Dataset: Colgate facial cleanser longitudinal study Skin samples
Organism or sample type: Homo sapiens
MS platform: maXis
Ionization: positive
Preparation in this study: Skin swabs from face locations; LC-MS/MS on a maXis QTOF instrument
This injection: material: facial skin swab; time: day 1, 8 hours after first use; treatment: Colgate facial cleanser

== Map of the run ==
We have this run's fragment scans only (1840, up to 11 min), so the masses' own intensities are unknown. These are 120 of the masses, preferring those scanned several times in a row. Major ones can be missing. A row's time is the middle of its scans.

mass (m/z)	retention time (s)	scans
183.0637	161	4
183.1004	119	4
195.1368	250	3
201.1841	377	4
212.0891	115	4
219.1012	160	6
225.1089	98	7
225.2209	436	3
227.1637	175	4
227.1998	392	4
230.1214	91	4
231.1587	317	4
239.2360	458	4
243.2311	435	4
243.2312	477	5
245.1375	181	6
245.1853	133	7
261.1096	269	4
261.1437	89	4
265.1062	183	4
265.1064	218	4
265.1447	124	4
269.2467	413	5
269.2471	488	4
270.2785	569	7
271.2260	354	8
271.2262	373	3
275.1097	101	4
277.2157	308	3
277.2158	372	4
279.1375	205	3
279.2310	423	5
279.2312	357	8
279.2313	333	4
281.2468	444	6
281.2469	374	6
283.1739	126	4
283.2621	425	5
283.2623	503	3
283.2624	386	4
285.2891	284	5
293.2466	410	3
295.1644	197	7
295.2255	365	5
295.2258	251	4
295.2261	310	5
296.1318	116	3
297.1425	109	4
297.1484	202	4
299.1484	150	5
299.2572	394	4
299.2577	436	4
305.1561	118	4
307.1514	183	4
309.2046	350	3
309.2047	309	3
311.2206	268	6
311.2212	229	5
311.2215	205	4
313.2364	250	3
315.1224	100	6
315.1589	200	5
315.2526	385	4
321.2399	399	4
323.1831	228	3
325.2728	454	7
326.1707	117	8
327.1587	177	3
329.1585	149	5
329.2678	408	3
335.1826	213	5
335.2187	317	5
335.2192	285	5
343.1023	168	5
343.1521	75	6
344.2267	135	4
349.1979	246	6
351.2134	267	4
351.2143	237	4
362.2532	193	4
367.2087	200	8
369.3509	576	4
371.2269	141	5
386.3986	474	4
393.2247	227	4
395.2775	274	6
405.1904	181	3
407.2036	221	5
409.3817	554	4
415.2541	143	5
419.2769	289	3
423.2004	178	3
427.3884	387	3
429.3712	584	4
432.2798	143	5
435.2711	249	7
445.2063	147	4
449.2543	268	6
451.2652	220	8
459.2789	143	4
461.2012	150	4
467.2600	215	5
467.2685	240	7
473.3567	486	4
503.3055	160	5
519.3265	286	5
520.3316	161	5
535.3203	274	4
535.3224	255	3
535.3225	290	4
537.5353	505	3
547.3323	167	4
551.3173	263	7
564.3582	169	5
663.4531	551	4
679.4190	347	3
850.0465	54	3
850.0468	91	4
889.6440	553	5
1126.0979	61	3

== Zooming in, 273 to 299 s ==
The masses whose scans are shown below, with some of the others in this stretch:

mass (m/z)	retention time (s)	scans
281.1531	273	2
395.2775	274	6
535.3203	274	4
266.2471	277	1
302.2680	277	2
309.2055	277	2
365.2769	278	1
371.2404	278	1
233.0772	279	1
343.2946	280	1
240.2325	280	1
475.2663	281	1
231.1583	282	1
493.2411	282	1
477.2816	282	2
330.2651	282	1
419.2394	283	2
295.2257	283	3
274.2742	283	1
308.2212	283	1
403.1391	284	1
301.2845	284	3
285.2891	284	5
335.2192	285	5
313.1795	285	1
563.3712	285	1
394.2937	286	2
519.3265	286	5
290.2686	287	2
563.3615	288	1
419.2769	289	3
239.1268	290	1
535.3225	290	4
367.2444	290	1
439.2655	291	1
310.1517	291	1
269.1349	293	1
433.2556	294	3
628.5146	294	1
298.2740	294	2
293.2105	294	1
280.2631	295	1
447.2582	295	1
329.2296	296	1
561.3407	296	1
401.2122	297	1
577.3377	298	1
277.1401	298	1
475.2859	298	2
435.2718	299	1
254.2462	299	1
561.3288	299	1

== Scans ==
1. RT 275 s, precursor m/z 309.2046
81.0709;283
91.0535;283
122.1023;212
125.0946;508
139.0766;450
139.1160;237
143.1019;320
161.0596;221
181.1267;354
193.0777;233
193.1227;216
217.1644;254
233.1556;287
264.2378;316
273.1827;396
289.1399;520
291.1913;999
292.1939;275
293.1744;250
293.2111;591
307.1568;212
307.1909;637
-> Neutral losses: 2 H2O to 273.1827. Small ions: 81.0709 C6H9+. No confident formula. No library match.

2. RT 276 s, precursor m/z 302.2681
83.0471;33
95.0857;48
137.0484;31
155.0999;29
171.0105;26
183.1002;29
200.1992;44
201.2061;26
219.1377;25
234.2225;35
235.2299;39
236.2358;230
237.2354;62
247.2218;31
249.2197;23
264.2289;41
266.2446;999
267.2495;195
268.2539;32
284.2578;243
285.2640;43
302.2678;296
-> Ion formula probably C17H36NO3+. This scan alone may not settle the call.

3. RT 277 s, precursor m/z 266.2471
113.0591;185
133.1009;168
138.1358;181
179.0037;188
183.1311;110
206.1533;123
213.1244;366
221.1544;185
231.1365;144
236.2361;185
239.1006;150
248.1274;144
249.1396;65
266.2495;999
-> Ion formula probably C17H32NO+. This scan alone may not settle the call.

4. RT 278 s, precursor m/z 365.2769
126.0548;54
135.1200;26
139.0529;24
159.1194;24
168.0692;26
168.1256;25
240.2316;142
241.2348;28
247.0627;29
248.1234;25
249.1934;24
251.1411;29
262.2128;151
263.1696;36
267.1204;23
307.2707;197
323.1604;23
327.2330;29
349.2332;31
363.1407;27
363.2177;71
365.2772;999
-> Tentatively Lauramidopropyl betaine, CCCCCCCCCCCC(=O)NCCC[N+](C)(C)CC(=O)[O-] or a related isomer (C19H38N2O3, [M+Na]+).

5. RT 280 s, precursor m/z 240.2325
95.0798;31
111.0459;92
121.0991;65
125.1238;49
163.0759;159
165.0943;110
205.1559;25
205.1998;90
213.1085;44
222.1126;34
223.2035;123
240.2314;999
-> Ion formula probably C15H30NO+. This scan alone may not settle the call.

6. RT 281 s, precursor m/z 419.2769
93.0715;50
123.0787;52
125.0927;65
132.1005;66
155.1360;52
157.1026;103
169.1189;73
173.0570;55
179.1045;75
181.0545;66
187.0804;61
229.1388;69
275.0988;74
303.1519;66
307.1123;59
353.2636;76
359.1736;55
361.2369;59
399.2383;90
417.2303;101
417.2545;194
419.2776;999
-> Ion formula probably C25H39O5+. This scan alone may not settle the call.

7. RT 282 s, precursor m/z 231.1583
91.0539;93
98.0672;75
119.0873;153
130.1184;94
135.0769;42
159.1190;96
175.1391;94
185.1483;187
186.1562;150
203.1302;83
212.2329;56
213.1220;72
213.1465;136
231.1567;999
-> Composition C12H23O4+; not identified further. This scan alone may not settle the call.

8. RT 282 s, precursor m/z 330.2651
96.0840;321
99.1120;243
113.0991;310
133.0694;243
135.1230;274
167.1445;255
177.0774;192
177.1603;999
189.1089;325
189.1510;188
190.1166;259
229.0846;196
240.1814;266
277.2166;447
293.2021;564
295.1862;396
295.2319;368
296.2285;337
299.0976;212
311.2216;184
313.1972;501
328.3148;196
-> Composition C18H36NO4+; not identified further. This scan alone may not settle the call. Much of the strong signal is not assigned to this ion.

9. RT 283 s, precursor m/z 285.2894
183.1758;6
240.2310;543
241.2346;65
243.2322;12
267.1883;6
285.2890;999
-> [M+H]+ of C17H36N2O; probably N-[3-(Dimethylamino)propyl]dodecanamide, CCCCCCCCCCCC(=O)NCCCN(C)C or a near isomer. Estimated probability 0.90.
Peaks: 285.2890: precursor; 240.2310: C15H30NO+

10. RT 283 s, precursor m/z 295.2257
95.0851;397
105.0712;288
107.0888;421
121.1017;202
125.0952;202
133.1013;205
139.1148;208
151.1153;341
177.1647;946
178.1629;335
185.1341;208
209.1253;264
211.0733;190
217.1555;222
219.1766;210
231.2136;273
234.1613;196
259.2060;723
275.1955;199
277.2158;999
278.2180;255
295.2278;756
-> Composition C18H31O3+; not identified further.

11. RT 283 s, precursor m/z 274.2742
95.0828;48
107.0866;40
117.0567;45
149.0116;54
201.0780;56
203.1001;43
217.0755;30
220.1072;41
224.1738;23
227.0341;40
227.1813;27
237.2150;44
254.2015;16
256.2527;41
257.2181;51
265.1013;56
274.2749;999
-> Ion formula probably C16H36NO2+. This scan alone may not settle the call.

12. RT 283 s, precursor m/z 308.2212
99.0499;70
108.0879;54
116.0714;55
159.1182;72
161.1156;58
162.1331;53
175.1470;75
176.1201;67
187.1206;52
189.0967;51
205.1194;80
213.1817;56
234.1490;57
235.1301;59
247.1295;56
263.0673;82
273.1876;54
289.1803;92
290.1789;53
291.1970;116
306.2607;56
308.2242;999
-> Ion formula probably C18H30NO3+.

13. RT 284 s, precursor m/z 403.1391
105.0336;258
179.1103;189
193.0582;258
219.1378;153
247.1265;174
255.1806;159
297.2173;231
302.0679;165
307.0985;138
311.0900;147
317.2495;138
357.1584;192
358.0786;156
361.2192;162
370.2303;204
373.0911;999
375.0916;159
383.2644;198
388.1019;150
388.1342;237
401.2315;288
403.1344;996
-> Composition C21H23O8+; not identified further. This scan alone may not settle the call. Much of the strong signal is not assigned to this ion.

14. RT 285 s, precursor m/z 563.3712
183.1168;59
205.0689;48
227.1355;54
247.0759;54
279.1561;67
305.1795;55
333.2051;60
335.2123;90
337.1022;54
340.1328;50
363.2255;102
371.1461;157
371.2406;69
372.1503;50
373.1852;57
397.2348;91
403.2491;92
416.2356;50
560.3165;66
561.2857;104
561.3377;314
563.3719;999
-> Ion formula probably C27H56NaO10+. This ion alone may not settle the call.

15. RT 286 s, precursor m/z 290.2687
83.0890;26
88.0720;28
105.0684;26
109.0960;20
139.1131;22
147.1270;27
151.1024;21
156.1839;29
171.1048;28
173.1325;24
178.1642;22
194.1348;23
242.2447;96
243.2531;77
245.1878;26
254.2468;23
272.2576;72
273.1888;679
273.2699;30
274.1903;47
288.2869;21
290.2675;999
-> Ion formula probably C16H36NO3+.

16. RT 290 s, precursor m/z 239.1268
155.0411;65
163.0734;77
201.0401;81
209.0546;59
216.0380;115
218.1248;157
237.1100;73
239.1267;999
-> Ion formula probably C11H20NaO4+. This scan alone may not settle the call.

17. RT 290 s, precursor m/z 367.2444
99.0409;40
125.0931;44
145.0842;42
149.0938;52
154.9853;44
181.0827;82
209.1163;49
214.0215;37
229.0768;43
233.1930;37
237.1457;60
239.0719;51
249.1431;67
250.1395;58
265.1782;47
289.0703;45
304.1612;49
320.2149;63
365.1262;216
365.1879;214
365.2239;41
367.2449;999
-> Ion formula probably C21H35O5+. This scan alone may not settle the call.

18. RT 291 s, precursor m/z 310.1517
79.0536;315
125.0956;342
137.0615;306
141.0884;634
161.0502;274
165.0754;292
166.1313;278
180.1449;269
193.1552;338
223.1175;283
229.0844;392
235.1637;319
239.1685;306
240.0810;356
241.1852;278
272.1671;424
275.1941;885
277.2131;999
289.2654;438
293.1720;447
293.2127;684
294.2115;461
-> Ion formula probably C20H21O3+. What was isolated is the M+1 isotope of that ion.

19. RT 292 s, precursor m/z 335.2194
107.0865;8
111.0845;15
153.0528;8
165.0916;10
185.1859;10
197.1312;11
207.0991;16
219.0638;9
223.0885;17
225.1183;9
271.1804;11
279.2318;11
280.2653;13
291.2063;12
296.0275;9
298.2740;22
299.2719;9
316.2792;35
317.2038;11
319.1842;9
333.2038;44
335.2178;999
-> Ion formula probably C18H32NaO4+. This scan alone may not settle the call.

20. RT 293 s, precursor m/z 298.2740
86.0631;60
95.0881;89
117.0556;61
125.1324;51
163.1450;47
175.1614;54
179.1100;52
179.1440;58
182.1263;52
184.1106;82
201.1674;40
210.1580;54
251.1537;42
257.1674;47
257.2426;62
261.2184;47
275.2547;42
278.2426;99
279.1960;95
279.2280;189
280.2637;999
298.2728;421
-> Ion C18H36NO2+, likely [M+H]+ of C18H35NO2; structure open. Estimated probability 0.77.
Peaks: 298.2728: precursor; 280.2637: C18H34NO+; 125.1324: C9H17+

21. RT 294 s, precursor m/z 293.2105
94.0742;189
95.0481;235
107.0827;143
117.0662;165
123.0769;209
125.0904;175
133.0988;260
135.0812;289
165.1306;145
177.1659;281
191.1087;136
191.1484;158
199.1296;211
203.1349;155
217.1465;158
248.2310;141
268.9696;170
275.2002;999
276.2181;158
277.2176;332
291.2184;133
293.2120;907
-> Ion C18H29O3+, likely [M+H]+ of C18H28O3; structure open. Much of the strong signal is not assigned to this ion.

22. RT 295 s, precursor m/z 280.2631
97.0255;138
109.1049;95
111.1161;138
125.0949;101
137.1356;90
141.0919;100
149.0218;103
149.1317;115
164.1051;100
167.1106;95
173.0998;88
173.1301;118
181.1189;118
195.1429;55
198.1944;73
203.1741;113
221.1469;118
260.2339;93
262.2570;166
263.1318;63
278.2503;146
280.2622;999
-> Ion formula probably C18H34NO+.

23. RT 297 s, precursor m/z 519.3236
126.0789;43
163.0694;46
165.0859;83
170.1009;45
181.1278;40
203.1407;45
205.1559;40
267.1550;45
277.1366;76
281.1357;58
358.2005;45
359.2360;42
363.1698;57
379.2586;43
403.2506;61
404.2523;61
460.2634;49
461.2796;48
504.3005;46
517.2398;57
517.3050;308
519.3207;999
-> No confident formula. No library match.

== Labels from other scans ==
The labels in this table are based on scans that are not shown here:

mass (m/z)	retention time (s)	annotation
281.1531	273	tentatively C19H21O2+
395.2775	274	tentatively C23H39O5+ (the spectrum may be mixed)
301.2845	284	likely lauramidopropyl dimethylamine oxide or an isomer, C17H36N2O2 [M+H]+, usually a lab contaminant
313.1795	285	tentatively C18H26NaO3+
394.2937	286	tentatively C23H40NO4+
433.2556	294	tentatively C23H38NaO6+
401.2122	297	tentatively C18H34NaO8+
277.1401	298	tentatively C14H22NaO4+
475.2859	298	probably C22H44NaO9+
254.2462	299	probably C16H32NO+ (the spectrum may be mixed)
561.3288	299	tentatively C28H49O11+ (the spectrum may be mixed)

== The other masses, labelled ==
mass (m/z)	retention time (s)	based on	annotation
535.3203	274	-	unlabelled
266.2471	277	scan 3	tentatively C17H32NO+
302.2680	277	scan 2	tentatively C17H36NO3+
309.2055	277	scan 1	unlabelled
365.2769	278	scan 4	tentatively Lauramidopropyl betaine or an isomer, C19H38N2O3 [M+Na]+, usually a lab contaminant
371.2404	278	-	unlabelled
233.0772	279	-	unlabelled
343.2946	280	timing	probably [M+H]+ of the molecule that gives 365.2769 (tentatively Lauramidopropyl betaine or an isomer), usually a lab contaminant
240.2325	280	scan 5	tentatively C15H30NO+
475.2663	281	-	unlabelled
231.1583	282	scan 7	probably C12H23O4+
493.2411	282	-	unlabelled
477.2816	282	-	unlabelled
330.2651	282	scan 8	probably C18H36NO4+ (the spectrum may be mixed)
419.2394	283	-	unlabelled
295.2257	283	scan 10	probably C18H31O3+
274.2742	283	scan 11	tentatively C16H36NO2+
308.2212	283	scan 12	tentatively C18H30NO3+
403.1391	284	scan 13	probably C21H23O8+ (the spectrum may be mixed)
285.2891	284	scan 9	likely N-[3-(Dimethylamino)propyl]dodecanamide or an isomer, C17H36N2O [M+H]+, usually a lab contaminant
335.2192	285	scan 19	tentatively C18H32NaO4+
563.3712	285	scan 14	tentatively C27H56NaO10+
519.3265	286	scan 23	unlabelled
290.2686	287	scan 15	tentatively C16H36NO3+
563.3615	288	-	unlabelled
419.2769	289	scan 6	tentatively C25H39O5+
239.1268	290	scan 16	tentatively C11H20NaO4+
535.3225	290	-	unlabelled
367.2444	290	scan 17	tentatively C21H35O5+
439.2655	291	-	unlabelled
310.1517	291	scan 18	perhaps an isotope peak of C20H21O3+
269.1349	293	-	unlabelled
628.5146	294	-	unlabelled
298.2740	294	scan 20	probably C18H35NO2 [M+H]+
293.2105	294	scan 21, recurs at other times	probably C18H28O3 [M+H]+ (the spectrum may be mixed) (perhaps background, or a peak's tail)
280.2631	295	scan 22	tentatively C18H34NO+
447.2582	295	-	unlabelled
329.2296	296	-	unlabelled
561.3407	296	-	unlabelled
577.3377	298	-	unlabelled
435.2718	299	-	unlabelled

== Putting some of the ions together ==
- At 278 s, 2 masses probably come from one molecule, tentatively Lauramidopropyl betaine or an isomer (C19H38N2O3), usually a lab contaminant: 365.2769 [M+Na]+ and 343.2946 [M+H]+.